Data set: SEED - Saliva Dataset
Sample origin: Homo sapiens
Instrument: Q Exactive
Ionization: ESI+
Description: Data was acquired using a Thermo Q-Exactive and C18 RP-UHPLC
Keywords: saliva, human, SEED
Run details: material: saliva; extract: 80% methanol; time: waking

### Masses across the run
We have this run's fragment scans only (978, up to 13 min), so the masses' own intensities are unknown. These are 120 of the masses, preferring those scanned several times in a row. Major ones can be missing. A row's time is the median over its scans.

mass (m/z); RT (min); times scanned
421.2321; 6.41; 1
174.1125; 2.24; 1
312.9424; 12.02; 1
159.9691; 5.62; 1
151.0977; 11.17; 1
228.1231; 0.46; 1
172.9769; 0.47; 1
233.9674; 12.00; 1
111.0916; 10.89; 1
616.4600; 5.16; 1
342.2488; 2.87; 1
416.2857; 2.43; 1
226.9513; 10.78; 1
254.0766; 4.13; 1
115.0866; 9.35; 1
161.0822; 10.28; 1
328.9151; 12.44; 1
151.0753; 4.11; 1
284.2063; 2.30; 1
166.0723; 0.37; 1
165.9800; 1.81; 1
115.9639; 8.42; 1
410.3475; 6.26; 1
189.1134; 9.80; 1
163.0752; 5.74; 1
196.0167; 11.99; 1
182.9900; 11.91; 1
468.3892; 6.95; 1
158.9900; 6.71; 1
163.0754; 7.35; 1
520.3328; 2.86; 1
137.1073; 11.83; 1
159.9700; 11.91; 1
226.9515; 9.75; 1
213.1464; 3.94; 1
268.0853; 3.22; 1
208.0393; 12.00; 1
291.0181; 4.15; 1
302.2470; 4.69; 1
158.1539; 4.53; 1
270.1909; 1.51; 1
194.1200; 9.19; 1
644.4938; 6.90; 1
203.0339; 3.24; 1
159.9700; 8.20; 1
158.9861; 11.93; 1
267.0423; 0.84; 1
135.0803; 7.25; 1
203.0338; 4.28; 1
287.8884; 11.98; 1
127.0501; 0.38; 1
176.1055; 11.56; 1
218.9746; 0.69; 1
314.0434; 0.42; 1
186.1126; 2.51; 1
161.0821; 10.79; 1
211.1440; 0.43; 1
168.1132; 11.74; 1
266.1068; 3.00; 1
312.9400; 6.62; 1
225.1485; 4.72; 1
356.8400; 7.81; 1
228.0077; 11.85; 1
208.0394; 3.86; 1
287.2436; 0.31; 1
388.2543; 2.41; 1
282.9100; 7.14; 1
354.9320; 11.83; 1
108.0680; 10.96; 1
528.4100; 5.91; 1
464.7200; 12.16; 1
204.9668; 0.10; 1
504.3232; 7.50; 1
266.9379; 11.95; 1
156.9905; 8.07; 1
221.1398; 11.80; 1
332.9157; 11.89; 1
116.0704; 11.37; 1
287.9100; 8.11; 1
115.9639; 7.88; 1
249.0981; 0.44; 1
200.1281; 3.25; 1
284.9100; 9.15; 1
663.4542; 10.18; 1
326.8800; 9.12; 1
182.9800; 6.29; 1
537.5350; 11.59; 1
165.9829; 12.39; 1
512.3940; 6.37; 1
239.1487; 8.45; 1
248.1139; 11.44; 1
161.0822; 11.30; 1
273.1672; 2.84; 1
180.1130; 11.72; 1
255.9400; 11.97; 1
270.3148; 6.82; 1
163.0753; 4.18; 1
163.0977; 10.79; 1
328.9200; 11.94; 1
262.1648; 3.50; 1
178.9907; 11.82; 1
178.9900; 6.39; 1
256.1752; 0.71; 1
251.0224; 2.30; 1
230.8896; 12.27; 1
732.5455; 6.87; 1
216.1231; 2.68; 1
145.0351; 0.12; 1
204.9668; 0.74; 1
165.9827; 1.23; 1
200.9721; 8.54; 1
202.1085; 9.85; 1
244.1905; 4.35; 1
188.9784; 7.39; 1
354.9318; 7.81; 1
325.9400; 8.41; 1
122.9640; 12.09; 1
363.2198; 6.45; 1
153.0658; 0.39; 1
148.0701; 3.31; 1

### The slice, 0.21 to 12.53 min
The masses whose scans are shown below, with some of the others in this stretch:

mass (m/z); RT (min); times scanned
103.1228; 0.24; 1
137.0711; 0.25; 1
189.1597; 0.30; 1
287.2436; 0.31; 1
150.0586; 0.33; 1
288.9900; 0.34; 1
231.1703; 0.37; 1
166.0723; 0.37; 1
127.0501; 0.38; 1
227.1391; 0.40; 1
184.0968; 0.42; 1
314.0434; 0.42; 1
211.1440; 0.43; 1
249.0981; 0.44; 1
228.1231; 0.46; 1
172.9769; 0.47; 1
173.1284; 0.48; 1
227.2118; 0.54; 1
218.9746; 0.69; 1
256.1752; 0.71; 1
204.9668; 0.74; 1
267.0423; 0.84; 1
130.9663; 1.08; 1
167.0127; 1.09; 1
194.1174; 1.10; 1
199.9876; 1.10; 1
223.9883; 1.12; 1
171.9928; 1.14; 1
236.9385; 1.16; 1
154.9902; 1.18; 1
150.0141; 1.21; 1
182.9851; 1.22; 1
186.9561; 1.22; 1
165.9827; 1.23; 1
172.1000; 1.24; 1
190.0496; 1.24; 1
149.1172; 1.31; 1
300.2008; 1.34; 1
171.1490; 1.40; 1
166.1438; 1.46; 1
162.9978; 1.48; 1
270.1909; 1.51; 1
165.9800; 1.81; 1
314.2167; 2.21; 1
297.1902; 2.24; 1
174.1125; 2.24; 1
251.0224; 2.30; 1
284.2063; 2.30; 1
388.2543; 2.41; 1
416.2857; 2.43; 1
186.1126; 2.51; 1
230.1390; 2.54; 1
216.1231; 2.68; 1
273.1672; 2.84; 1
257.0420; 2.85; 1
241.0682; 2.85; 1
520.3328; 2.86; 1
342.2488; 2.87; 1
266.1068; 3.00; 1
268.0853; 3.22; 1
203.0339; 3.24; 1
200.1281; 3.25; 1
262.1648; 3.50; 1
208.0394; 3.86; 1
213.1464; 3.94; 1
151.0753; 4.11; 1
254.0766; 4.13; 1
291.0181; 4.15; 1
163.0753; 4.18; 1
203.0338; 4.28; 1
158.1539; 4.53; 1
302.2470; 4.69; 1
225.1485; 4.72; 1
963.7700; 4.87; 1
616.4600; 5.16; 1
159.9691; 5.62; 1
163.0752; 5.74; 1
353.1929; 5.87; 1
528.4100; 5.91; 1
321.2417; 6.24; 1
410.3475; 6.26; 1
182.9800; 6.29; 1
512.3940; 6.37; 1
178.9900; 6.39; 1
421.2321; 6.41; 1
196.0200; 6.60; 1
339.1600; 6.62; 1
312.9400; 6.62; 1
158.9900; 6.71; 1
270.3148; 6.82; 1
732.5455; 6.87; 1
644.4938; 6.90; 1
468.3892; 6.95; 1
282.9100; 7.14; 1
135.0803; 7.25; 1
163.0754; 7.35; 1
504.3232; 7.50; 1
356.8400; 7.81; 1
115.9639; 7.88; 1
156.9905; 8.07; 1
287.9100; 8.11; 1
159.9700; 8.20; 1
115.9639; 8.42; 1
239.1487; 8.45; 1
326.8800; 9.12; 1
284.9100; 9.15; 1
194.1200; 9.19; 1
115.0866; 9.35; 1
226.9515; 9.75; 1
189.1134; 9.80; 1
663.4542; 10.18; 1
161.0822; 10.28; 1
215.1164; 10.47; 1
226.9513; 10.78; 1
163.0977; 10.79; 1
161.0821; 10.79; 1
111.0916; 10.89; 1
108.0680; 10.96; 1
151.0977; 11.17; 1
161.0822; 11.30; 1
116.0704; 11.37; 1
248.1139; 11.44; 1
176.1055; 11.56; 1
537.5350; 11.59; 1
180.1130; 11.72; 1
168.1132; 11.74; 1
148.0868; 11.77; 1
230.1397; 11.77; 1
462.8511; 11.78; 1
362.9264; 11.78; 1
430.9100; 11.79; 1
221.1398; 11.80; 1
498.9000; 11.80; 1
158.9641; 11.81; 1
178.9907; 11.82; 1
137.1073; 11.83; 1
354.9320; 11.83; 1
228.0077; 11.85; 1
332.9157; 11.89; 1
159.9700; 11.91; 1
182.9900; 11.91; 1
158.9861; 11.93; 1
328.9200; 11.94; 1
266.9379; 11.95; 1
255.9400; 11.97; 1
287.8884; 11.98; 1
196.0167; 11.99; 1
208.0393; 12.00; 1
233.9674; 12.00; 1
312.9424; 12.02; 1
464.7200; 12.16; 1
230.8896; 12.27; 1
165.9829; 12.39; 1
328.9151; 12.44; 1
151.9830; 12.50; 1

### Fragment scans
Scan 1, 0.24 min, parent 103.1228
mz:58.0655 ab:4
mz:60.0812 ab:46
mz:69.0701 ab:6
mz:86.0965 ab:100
[M+H]+ of C5H14N2; best candidate, uncertain: Cadaverine, NCCCCCN. Class: Organonitrogen compounds.
Structure candidates for C5H14N2 [M+H]+, most likely first:
Cadaverine, NCCCCCN, p=68%
other, p=32%
Assigned peaks:
86.0965 C5H12N+ (NH3 lost)
60.0812 C3H10N+ (C2H5N lost)
58.0655 C3H8N+ (C2H7N lost)

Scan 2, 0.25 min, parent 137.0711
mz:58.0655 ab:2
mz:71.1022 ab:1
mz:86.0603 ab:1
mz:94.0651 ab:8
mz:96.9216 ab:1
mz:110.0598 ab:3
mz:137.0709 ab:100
Composition C7H9N2O+; not identified further.
Assigned peaks:
137.0709 precursor
110.0598 C6H8NO+ (HCN lost)
94.0651 C6H8N+ (HNCO lost)

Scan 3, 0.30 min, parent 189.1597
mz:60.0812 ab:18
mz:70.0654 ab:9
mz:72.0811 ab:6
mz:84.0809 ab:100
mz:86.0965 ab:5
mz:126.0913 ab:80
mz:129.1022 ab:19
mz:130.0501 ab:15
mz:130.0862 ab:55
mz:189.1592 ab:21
Composition C9H21N2O2+; not identified further. Class: Carboxylic acids and derivatives.
Assigned peaks:
189.1592 precursor
130.0862 C6H12NO2+ (C3H9N lost)
129.1022 C6H13N2O+ (C3H8O lost)
126.0913 C7H12NO+
86.0965 C5H12N+
84.0809 C5H10N+
72.0811 C4H10N+
70.0654 C4H8N+
60.0812 C3H10N+

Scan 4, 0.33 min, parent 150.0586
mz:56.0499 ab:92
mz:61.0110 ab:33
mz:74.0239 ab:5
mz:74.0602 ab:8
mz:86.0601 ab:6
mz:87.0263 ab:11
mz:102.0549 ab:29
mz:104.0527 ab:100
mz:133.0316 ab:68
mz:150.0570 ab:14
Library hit: Methionine; C5H11NO2S; [M+H]+; CSCCC(N)C(=O)O. Stereochemistry is not determined. (Organic acids and derivatives > Carboxylic acids and derivatives).
Assigned peaks:
150.0570 precursor
133.0316 C5H9O2S+ (NH3 lost)
104.0527 C4H10NS+ (CH2O2 lost)
102.0549 C4H8NO2+ (CH4S lost)
87.0263 C4H7S+ (CH5NO2 lost)
74.0602 C3H8NO+ (C2H4OS lost)
74.0239 C2H4NO2+ (C3H8S lost)
61.0110 C2H5S+ (C3H7NO2 lost)
56.0499 C3H6N+ (C2H6O2S lost)

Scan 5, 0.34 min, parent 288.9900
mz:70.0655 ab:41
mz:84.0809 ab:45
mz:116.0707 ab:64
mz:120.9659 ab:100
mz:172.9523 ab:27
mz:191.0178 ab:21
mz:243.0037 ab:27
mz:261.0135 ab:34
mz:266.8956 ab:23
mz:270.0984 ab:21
Low-mass fragments fit 84.0809 C5H10N+, 70.0655 C4H8N+. Commonly read as 84.0809 (lysine or pipecolate immonium), 70.0655 (proline immonium), though other structures fit. No formula scored well. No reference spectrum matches.

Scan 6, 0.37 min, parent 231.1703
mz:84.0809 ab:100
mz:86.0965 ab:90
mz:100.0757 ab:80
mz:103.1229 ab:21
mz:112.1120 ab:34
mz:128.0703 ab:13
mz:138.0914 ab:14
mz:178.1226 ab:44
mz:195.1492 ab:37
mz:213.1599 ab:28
Ion C11H23N2O3+, likely [M+H]+ of C11H22N2O3; structure open.
Assigned peaks:
213.1599 C11H21N2O2+ (H2O lost)
195.1492 C11H19N2O+ (2 H2O lost)
178.1226 C11H16NO+ (2 H2O + NH3 lost)
138.0914 C8H12NO+
128.0703 C6H10NO2+
112.1120 C7H14N+
103.1229 C5H15N2+
100.0757 C5H10NO+
86.0965 C5H12N+
84.0809 C5H10N+

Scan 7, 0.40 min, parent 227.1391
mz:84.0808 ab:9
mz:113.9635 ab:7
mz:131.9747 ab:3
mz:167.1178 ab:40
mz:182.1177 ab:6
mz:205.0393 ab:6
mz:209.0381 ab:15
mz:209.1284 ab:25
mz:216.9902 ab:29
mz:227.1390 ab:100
Ion C11H19N2O3+, likely [M+H]+ of C11H18N2O3; structure open.
Assigned peaks:
227.1390 precursor
209.1284 C11H17N2O2+ (H2O lost)
182.1177 C10H16NO2+ (CH3NO lost)
167.1178 C9H15N2O+ (C2H4O2 lost)
84.0808 C5H10N+

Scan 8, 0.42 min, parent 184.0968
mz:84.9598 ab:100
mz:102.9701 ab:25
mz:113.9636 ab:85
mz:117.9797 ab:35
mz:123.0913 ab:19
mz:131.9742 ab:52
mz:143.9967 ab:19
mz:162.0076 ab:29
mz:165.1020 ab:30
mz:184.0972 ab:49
Best ion formula, uncertain: C9H14NO3+. Some main peaks are unassigned, so the spectrum may be mixed.

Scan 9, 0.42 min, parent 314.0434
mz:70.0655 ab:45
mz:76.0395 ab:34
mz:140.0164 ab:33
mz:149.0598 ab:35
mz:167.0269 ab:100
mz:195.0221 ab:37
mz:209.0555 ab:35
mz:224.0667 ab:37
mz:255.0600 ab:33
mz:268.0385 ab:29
Mass differences fit CH2O2 to 268.0385. Low-mass fragments fit 76.0395 C2H6NO2+, 70.0655 C4H8N+. Commonly read as 70.0655 (proline immonium), though other structures fit. Ranked ion formulas (unconfirmed): C11H12N3O6S+ 0.47. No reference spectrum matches.

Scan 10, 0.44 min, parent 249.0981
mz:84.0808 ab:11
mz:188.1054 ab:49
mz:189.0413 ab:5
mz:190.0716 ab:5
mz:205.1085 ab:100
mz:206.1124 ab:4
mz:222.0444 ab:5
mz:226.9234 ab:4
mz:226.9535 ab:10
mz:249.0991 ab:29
Level 4: C11H12N4O3 | [M+H]+.
Assigned peaks:
249.0991 precursor
205.1085 C10H13N4O+ (CO2 lost)
189.0413 C8H5N4O2+ (C3H8O lost)
188.1054 C10H12N4+•
84.0808 C5H10N+

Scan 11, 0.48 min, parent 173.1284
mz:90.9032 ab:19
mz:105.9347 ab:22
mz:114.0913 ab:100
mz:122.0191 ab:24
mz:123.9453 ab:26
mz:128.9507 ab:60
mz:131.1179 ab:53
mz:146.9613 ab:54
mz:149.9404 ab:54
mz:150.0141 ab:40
Composition C8H17N2O2+; not identified further. A better scan would help confirm this. Some main peaks are unassigned, so the spectrum may be mixed.

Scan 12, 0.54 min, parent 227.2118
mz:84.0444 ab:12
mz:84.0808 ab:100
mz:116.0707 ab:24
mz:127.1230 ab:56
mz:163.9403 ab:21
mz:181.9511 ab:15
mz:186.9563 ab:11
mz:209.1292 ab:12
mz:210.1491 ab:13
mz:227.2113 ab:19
Ion C13H27N2O+, likely [M+H]+ of C13H26N2O; structure open.
Structure candidates for C13H26N2O [M+H]+, most likely first:
Dihydrocuscohygrine, CN1CCCC1CC(O)CC1CCCN1C, p=31%
other, p=69%
Assigned peaks:
227.2113 precursor
127.1230 C7H15N2+
84.0808 C5H10N+
84.0444 C4H6NO+

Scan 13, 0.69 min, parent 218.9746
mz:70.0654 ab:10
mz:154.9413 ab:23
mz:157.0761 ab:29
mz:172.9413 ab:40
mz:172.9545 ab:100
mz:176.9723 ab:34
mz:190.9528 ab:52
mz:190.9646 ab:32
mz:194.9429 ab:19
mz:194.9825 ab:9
No formula scored well. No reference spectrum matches.

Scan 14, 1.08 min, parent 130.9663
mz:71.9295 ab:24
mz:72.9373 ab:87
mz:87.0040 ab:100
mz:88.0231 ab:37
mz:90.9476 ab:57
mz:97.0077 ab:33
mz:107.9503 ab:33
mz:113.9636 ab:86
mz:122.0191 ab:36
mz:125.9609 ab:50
Reads as iron adduct ion (FeC2H5NO2+).

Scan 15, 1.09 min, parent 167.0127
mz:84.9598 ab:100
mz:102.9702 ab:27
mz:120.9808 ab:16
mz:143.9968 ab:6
Likely inorganic or metal-containing ion.

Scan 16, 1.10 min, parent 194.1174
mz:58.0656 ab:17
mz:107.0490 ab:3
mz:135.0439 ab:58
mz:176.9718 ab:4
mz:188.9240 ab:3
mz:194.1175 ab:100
[M]+ of C11H16NO2; best candidate, uncertain: (4-carboxyphenyl)methyl-trimethylazanium, C[N+](C)(C)Cc1ccc(C(=O)O)cc1.
Structure candidates for C11H16NO2 [M]+, most likely first:
(4-carboxyphenyl)methyl-trimethylazanium, C[N+](C)(C)Cc1ccc(C(=O)O)cc1, p=56%
(3-carboxyphenyl)methyl-trimethylazanium, C[N+](C)(C)Cc1cccc(C(=O)O)c1, p=6%
other, p=38%
Assigned peaks:
194.1175 precursor
135.0439 C8H7O2+ (C3H9N lost)
107.0490 C7H7O+ (C4H9NO lost)
58.0656 C3H8N+

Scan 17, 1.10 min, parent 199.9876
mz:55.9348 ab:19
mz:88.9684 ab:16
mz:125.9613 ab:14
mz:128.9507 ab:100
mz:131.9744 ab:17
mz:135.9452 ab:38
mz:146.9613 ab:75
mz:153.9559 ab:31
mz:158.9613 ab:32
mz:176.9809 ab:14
Likely inorganic or metal-containing ion.

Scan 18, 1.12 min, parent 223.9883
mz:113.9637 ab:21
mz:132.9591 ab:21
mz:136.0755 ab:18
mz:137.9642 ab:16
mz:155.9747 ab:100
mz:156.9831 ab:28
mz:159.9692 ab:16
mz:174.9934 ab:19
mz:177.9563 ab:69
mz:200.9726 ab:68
Likely inorganic or metal-containing ion.

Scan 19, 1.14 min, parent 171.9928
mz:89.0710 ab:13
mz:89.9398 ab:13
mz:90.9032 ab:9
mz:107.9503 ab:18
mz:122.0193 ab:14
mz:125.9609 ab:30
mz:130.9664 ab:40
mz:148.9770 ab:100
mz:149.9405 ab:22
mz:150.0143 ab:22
Likely inorganic or metal-containing ion.

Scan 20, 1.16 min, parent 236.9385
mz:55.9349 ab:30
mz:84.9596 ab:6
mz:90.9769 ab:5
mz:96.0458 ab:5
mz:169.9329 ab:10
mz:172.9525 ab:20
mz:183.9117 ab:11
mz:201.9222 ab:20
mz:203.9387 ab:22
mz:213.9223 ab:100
Likely inorganic or metal-containing ion.

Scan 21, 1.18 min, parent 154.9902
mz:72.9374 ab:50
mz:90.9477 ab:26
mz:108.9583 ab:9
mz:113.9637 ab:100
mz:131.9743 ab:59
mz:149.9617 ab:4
Likely inorganic or metal-containing ion.

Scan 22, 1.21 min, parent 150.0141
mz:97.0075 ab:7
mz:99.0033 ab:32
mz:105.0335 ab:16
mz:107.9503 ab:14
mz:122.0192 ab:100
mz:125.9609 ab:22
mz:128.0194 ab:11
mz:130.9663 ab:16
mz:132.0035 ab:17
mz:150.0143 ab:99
Mass differences fit H2O to 132.0035, CO to 122.0192. No formula scored well. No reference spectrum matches.

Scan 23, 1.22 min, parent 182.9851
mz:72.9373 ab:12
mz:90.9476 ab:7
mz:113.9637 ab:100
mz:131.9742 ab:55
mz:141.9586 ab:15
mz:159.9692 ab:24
Likely inorganic or metal-containing ion.

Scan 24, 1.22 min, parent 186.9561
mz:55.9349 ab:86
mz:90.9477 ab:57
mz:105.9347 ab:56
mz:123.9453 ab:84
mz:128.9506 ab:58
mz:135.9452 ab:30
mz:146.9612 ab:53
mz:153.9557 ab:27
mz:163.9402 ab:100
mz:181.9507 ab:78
Likely inorganic or metal-containing ion.

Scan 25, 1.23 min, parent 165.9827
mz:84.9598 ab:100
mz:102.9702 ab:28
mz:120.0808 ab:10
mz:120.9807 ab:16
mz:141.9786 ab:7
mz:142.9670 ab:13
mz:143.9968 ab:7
Likely inorganic or metal-containing ion.

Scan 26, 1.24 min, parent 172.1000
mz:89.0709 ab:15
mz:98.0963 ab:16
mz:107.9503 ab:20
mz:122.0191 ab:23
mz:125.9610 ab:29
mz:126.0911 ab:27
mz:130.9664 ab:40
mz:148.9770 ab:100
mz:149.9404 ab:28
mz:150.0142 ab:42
No formula scored well. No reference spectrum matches.

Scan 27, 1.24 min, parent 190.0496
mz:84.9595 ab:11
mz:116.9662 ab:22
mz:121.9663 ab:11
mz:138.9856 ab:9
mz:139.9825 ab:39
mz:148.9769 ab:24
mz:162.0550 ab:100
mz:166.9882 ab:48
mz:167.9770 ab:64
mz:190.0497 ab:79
Likely Kynurenic acid, O=C(O)c1cc(=O)c2ccccc2[nH]1 (C10H7NO3, [M+H]+). Some main peaks are unassigned, so the spectrum may be mixed.

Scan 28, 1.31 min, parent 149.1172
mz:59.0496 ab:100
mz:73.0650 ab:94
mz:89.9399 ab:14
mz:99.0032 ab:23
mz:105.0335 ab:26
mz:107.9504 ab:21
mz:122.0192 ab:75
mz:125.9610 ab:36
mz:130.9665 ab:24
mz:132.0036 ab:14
Ion C7H17O3+, likely [M+H]+ of C7H16O3; structure open.

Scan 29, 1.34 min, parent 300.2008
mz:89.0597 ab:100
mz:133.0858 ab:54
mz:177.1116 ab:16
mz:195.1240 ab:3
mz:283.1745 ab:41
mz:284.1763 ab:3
[M+NH4]+ of C12H26O7; best candidate, uncertain: Hexaethylene glycol, OCCOCCOCCOCCOCCOCCO. Class: Organooxygen compounds.
Structure candidates for C12H26O7 [M+NH4]+, most likely first:
Hexaethylene glycol, OCCOCCOCCOCCOCCOCCO, p=62%
other, p=38%
Assigned peaks:
283.1745 C12H27O7+ (NH3 lost)
133.0858 C6H13O3+
89.0597 C4H9O2+

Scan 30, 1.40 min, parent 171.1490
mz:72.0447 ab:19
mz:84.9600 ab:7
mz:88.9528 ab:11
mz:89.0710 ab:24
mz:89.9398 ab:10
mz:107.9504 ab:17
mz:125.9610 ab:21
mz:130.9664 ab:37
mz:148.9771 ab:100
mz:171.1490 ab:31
Best ion formula, uncertain: C9H19N2O+.

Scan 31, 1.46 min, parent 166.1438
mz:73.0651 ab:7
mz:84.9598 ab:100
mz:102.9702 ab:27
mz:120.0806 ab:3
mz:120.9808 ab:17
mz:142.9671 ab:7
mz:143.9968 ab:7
Ion C7H20NO3+, likely [M+NH4]+ of C7H16O3; structure open. Some main peaks are unassigned, so the spectrum may be mixed.

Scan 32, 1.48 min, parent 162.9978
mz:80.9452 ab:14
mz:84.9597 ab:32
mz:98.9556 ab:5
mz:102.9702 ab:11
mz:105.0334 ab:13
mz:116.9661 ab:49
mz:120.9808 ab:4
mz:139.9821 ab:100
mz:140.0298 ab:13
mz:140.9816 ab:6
Likely inorganic or metal-containing ion. A better scan would help confirm this.

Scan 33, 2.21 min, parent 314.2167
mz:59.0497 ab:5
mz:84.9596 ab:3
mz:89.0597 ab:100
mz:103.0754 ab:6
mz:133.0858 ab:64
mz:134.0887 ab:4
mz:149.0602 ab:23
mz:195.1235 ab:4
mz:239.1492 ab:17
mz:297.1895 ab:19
[M+NH4]+ of C13H28O7; best candidate, uncertain: hexaethylene glycol monomethyl ether, COCCOCCOCCOCCOCCOCCO.
Structure candidates for C13H28O7 [M+NH4]+, most likely first:
hexaethylene glycol monomethyl ether, COCCOCCOCCOCCOCCOCCO, p=65%
other, p=35%
Assigned peaks:
297.1895 C13H29O7+ (NH3 lost)
239.1492 C10H23O6+ (C3H9NO lost)
149.0602 C9H9O2+
133.0858 C6H13O3+
103.0754 C5H11O2+
89.0597 C4H9O2+
59.0497 C3H7O+

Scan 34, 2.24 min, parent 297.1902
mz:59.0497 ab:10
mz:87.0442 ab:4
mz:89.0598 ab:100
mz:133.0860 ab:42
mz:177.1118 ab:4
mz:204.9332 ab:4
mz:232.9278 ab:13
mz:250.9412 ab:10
Appears at about the same time as scan 33, and the two masses fit one molecule, C13H28O7, as [M+NH4]+ there and [M+H]+ here. That would make the ion C13H29O7+.
Structure candidates for C13H28O7 [M+H]+, most likely first:
OCCCOCCOCCOCCOCCOCCO, p=14%
hexaethylene glycol monomethyl ether, COCCOCCOCCOCCOCCOCCO, p=12%
CC(CO)OCCOCCOCCOCCOCCO (in silico), p=8%
CC(O)COCCOCCOCCOCCOCCO, p=7%
other, p=59%
Assigned peaks:
177.1118 C8H17O4+
133.0860 C6H13O3+
89.0598 C4H9O2+
59.0497 C3H7O+

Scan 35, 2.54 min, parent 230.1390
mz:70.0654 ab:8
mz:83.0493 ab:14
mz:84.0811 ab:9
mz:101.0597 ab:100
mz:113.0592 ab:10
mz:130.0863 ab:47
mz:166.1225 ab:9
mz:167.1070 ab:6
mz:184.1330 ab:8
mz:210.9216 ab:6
Ion C11H20NO4+, likely [M+H]+ of C11H19NO4; structure open. Class: Carboxylic acids and derivatives.
Assigned peaks:
184.1330 C10H18NO2+ (CH2O2 lost)
167.1070 C10H15O2+ (CH5NO2 lost)
166.1225 C10H16NO+ (CH2O2 + H2O lost)
130.0863 C6H12NO2+
113.0592 C6H9O2+
101.0597 C5H9O2+
84.0811 C5H10N+
83.0493 C5H7O+
70.0654 C4H8N+

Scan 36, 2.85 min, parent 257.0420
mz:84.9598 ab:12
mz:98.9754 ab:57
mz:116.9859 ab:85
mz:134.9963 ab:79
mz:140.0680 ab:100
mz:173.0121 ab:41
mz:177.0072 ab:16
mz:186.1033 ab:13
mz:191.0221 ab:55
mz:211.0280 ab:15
Best ion formula, uncertain: C9H14KO6+. Another ion of the same compound would help confirm this. Some main peaks are unassigned, so the spectrum may be mixed.

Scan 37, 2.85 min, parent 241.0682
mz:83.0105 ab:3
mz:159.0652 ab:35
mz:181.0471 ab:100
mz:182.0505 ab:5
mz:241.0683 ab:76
C9H14O6, seen as [M+Na]+; assigned to triacetin, CC(=O)OCC(COC(C)=O)OC(C)=O. Class: Glycerolipids.
Structure candidates for C9H14O6 [M+Na]+, most likely first:
triacetin, CC(=O)OCC(COC(C)=O)OC(C)=O, p=91%
other, p=9%
Assigned peaks:
241.0683 precursor
181.0471 C7H10NaO4+ (C2H4O2 lost)
159.0652 C7H11O4+ (C2H3NaO2 lost)

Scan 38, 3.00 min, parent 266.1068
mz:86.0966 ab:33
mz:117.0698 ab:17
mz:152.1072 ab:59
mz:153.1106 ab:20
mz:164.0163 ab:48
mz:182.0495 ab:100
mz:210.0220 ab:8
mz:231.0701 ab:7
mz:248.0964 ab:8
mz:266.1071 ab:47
[M+H]+ of C11H15N5OS; best candidate, uncertain: CSc1nc(NCC=C(C)CO)c2[nH]cnc2n1.
Structure candidates for C11H15N5OS [M+H]+, most likely first:
CSc1nc(NCC=C(C)CO)c2[nH]cnc2n1, p=66%
other, p=34%
Assigned peaks:
266.1071 precursor
248.0964 C11H14N5S+ (H2O lost)
231.0701 C11H11N4S+ (H2O + NH3 lost)
182.0495 C6H8N5S+ (C5H8O lost)
164.0163 C8H6NOS+
152.1072 C9H14NO+
86.0966 C5H12N+

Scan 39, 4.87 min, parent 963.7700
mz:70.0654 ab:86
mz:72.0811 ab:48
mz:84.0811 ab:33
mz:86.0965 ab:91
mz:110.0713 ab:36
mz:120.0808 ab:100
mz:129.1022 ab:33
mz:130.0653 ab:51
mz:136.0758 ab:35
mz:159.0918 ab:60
Low-mass fragments fit 159.0918 C10H11N2+, 136.0758 C8H10NO+, 130.0653 C9H8N+, 129.1022 C6H13N2O+, 120.0808 C8H10N+, 110.0713 C5H8N3+, 86.0965 C5H12N+, 84.0811 C5H10N+, 72.0811 C4H10N+, 70.0654 C4H8N+. Commonly read as 159.0918 (tryptophan immonium), 136.0758 (tyrosine immonium), 130.0653 (indole methylene), though other structures fit. No formula scored well. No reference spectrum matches.

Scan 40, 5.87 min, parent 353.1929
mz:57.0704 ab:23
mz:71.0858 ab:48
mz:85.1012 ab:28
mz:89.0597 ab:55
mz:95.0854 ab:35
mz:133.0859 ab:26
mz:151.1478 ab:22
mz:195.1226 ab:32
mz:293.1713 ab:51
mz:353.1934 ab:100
Ion C17H30NaO6+, likely [M+Na]+ of C17H30O6; structure open.
Assigned peaks:
353.1934 precursor
293.1713 C15H26NaO4+ (C2H4O2 lost)
195.1226 C8H19O5+
151.1478 C11H19+
133.0859 C6H13O3+
95.0854 C7H11+
89.0597 C4H9O2+
85.1012 C6H13+
71.0858 C5H11+
57.0704 C4H9+

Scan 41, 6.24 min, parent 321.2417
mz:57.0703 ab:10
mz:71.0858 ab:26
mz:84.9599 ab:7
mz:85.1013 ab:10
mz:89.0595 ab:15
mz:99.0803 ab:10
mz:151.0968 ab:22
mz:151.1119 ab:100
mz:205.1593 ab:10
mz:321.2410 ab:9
Ion C20H33O3+, likely [M+H]+ of C20H32O3; structure open.
Structure candidates for C20H32O3 [M+H]+, most likely first:
CCC(C)(C)C(=O)OC1(C2=CCCCC2)CCC2C(O)CCC21, p=21%
CCC(C)(C)C(=O)OC1(C2=C(C)CCC2)CC2CCCC2C1O, p=6%
CC(C)=C(CC(C)(C)C)C(=O)OC12CC3CC(CC(O)(C3)C1)C2, p=5%
(3-hydroxy-1-adamantyl) 2-tert-butyl-4-methylpent-3-enoate, CC(C)=CC(C(=O)OC12CC3CC(CC(O)(C3)C1)C2)C(C)(C)C, p=4%
CC(C)=CC(C)(C(=O)OC12CC3CC(CC(O)(C3)C1)C2)C(C)C, p=4%
other, p=60%
Assigned peaks:
321.2410 precursor
205.1593 C14H21O+
151.1119 C10H15O+
99.0803 C6H11O+
85.1013 C6H13+
71.0858 C5H11+
57.0703 C4H9+

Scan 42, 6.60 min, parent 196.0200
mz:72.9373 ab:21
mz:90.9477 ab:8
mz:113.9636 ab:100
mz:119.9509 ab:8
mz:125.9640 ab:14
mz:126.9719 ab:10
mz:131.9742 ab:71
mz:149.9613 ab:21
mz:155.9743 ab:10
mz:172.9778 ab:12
Likely inorganic or metal-containing ion.

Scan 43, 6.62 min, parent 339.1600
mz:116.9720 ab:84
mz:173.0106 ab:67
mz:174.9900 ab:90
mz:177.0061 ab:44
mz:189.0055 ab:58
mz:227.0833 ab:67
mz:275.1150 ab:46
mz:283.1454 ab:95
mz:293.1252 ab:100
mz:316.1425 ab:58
No formula scored well. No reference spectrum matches.

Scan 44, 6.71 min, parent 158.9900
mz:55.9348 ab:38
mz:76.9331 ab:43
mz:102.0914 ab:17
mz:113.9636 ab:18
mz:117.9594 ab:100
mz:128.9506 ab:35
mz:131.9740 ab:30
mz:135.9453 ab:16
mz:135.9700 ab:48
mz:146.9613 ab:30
Likely inorganic or metal-containing ion.

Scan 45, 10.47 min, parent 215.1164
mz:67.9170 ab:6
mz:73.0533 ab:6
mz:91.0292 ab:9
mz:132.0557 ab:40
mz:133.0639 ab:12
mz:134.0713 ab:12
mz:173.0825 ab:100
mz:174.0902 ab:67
Low-mass fragments fit 91.0292 C5H3N2+. No formula scored well. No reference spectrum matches.

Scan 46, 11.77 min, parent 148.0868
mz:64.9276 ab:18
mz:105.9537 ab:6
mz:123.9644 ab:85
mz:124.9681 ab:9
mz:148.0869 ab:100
Composition C8H10N3+; not identified further. A better scan would help confirm this. Some main peaks are unassigned, so the spectrum may be mixed.

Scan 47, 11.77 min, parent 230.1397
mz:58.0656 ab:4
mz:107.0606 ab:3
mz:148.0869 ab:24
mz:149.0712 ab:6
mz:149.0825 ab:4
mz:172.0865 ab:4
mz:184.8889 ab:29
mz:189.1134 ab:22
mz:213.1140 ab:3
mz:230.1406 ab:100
Composition C12H16N5+; not identified further.
Assigned peaks:
230.1406 precursor
213.1140 C12H13N4+ (NH3 lost)
189.1134 C10H13N4+ (C2H3N lost)
172.0865 C10H10N3+ (C2H6N2 lost)
149.0825 C7H9N4+ (C5H7N lost)
148.0869 C8H10N3+ (C4H6N2 lost)
107.0606 C6H7N2+
58.0656 C3H8N+

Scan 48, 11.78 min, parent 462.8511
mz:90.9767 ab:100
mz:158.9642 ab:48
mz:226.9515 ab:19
Reads as salt cluster ion (C4H8O10Cl2Na6K+).

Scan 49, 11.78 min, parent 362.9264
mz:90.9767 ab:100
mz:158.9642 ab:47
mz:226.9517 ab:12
Likely salt cluster ion.

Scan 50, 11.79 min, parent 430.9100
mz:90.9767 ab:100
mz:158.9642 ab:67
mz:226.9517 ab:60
Likely salt cluster ion.

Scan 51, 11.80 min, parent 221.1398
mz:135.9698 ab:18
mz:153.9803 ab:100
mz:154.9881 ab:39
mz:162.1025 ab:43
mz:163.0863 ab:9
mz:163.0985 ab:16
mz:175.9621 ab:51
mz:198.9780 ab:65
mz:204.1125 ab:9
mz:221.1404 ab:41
Best ion formula, uncertain: C11H17N4O+. Another ion of the same compound would help confirm this. Some main peaks are unassigned, so the spectrum may be mixed.

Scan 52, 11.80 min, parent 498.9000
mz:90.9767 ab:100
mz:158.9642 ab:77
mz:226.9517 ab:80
Likely salt cluster ion.

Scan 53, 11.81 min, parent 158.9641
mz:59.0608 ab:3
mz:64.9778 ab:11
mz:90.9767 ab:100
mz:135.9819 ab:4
Likely salt cluster ion.

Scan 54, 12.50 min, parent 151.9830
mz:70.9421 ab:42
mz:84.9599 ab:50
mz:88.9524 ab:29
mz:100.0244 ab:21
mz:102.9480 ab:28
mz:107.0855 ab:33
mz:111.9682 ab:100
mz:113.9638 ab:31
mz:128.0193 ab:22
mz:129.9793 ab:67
Likely inorganic or metal-containing ion.

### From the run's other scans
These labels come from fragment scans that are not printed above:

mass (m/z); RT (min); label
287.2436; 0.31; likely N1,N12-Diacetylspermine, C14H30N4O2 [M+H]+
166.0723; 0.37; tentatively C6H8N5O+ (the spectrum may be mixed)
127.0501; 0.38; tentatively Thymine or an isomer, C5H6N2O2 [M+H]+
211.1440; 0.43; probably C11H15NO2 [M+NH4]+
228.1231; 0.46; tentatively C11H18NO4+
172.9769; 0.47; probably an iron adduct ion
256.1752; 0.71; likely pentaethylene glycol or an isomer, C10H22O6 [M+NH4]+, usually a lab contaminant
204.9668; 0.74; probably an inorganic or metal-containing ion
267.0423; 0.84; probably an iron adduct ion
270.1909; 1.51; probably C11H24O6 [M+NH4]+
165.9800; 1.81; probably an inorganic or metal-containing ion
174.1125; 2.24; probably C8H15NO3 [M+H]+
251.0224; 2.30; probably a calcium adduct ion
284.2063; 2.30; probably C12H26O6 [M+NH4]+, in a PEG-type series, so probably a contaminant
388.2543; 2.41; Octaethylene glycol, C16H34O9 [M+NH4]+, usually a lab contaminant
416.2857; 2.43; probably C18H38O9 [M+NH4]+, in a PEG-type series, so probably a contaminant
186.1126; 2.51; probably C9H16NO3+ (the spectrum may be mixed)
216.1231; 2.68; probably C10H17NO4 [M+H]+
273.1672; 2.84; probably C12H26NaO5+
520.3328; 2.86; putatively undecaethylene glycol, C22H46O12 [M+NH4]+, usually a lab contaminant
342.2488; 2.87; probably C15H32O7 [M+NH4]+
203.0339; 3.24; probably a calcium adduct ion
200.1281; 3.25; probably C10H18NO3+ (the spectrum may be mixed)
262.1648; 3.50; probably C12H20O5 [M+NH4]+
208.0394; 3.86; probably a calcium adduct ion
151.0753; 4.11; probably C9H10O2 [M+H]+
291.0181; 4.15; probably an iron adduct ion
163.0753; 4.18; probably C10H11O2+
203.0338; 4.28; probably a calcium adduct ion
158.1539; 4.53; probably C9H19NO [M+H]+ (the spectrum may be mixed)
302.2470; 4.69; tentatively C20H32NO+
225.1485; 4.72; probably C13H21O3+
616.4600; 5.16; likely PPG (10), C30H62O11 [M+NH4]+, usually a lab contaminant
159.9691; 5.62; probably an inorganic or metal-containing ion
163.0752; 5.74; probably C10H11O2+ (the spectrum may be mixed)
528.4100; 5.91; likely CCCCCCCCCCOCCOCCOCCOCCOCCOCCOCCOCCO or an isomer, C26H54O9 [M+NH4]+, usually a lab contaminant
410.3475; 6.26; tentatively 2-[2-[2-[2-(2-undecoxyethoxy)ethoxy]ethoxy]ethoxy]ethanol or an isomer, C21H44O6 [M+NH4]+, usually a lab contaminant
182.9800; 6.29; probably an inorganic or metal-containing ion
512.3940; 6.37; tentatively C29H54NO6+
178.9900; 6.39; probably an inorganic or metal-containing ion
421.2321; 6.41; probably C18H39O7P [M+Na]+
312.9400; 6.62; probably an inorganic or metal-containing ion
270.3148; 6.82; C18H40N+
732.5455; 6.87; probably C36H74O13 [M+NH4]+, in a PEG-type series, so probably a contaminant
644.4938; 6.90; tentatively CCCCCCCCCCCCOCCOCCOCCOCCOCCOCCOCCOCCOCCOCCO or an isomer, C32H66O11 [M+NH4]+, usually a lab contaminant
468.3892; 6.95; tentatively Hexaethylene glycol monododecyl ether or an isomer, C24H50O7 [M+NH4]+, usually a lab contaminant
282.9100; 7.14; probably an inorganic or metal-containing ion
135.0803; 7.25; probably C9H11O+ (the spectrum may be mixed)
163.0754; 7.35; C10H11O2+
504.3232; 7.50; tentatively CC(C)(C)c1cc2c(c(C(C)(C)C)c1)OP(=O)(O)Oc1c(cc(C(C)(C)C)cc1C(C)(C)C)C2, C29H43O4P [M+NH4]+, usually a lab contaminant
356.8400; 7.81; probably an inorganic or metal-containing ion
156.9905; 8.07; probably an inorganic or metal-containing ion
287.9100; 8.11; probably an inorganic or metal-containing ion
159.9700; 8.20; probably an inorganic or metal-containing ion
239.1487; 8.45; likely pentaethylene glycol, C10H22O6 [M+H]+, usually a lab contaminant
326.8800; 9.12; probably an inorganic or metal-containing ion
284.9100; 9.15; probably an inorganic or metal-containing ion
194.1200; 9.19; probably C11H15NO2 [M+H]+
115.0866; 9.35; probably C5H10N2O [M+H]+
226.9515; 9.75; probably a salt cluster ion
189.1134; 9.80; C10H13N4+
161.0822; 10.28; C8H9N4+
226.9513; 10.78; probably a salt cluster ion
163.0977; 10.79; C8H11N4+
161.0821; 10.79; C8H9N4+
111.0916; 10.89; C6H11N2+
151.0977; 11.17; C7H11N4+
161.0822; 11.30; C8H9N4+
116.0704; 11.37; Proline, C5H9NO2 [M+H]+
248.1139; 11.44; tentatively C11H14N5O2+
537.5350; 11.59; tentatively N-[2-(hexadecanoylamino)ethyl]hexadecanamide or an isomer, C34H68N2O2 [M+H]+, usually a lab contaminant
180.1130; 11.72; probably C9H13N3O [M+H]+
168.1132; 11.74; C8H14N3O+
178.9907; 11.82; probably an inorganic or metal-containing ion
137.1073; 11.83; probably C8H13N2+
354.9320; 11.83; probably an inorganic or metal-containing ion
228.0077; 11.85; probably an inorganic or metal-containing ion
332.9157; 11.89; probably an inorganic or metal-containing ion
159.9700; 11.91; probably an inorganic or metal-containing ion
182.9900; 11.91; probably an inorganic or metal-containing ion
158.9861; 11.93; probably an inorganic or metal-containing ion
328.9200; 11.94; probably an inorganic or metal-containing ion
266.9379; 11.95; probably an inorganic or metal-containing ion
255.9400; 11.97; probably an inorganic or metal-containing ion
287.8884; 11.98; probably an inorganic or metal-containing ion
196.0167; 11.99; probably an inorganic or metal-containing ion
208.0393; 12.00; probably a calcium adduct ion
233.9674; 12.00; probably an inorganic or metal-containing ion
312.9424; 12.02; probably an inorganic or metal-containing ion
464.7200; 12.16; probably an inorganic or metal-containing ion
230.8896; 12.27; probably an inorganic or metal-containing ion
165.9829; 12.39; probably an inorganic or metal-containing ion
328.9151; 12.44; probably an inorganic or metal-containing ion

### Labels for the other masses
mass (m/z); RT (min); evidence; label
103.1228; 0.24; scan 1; tentatively Cadaverine, C5H14N2 [M+H]+
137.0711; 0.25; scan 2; C7H9N2O+
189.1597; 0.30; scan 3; C9H21N2O2+
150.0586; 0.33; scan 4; putatively Methionine, C5H11NO2S [M+H]+
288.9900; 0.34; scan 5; unlabelled
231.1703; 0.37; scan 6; probably C11H22N2O3 [M+H]+
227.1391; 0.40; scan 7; probably C11H18N2O3 [M+H]+
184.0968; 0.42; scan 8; tentatively C9H14NO3+ (the spectrum may be mixed)
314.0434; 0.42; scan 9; unlabelled
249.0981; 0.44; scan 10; probably C11H12N4O3 [M+H]+
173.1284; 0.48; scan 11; probably C8H17N2O2+ (the spectrum may be mixed)
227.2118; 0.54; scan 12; probably C13H26N2O [M+H]+
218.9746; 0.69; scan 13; unlabelled
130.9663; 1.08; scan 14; probably an iron adduct ion
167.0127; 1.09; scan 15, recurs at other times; probably an inorganic or metal-containing ion (perhaps background, or a peak's tail)
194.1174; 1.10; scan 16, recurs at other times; tentatively (4-carboxyphenyl)methyl-trimethylazanium, C11H16NO2 [M]+, usually a lab contaminant (perhaps background, or a peak's tail)
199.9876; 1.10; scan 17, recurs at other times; probably an inorganic or metal-containing ion (perhaps background, or a peak's tail)
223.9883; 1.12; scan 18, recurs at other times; probably an inorganic or metal-containing ion (perhaps background, or a peak's tail)
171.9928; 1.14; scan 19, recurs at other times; probably an inorganic or metal-containing ion (perhaps background, or a peak's tail)
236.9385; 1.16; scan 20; probably an inorganic or metal-containing ion
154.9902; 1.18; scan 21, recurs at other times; probably an inorganic or metal-containing ion (perhaps background, or a peak's tail)
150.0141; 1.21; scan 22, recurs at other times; unlabelled (perhaps background, or a peak's tail)
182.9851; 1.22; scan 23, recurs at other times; probably an inorganic or metal-containing ion (perhaps background, or a peak's tail)
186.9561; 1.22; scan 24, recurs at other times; probably an inorganic or metal-containing ion (perhaps background, or a peak's tail)
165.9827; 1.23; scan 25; probably an inorganic or metal-containing ion
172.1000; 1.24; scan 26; unlabelled
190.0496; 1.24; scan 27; likely Kynurenic acid, C10H7NO3 [M+H]+ (the spectrum may be mixed)
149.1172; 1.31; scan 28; probably C7H16O3 [M+H]+
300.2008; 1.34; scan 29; tentatively Hexaethylene glycol, C12H26O7 [M+NH4]+, usually a lab contaminant
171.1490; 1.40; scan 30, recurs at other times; tentatively C9H19N2O+ (perhaps background, or a peak's tail)
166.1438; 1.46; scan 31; probably C7H16O3 [M+NH4]+ (the spectrum may be mixed)
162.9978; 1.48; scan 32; probably an inorganic or metal-containing ion
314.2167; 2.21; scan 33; tentatively hexaethylene glycol monomethyl ether, C13H28O7 [M+NH4]+, usually a lab contaminant
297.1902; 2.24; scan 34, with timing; probably [M+H]+ of the molecule that gives 314.2167 (tentatively hexaethylene glycol monomethyl ether), usually a lab contaminant
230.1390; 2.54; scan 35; probably C11H19NO4 [M+H]+
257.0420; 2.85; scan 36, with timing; probably [M+K]+ of the molecule that gives 241.0682 (triacetin)
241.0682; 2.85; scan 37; triacetin, C9H14O6 [M+Na]+
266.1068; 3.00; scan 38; tentatively CSc1nc(NCC=C(C)CO)c2[nH]cnc2n1, C11H15N5OS [M+H]+
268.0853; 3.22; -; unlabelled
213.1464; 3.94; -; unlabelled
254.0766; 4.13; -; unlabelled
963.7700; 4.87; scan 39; unlabelled
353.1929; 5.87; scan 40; probably C17H30O6 [M+Na]+
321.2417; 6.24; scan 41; probably C20H32O3 [M+H]+
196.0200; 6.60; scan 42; probably an inorganic or metal-containing ion
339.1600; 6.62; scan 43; unlabelled
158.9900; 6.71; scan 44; probably an inorganic or metal-containing ion
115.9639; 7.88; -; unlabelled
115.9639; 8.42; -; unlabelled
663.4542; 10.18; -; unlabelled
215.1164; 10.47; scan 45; unlabelled
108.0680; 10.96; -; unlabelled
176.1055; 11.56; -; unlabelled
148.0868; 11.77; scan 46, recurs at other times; probably C8H10N3+ (the spectrum may be mixed) (perhaps background, or a peak's tail)
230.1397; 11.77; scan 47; C12H16N5+
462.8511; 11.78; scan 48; probably a salt cluster ion
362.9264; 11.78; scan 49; probably a salt cluster ion
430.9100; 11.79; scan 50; probably a salt cluster ion
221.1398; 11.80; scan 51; tentatively C11H17N4O+ (the spectrum may be mixed)
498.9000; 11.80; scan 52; probably a salt cluster ion
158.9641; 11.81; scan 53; probably a salt cluster ion
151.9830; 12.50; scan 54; probably an inorganic or metal-containing ion

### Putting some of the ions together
- At 2.21 min, 2 masses probably come from one molecule, tentatively hexaethylene glycol monomethyl ether (C13H28O7), usually a lab contaminant: 314.2167 [M+NH4]+ and 297.1902 [M+H]+.
- At 2.85 min, 2 masses probably come from one molecule, triacetin (C9H14O6): 241.0682 [M+Na]+ and 257.0420 [M+K]+.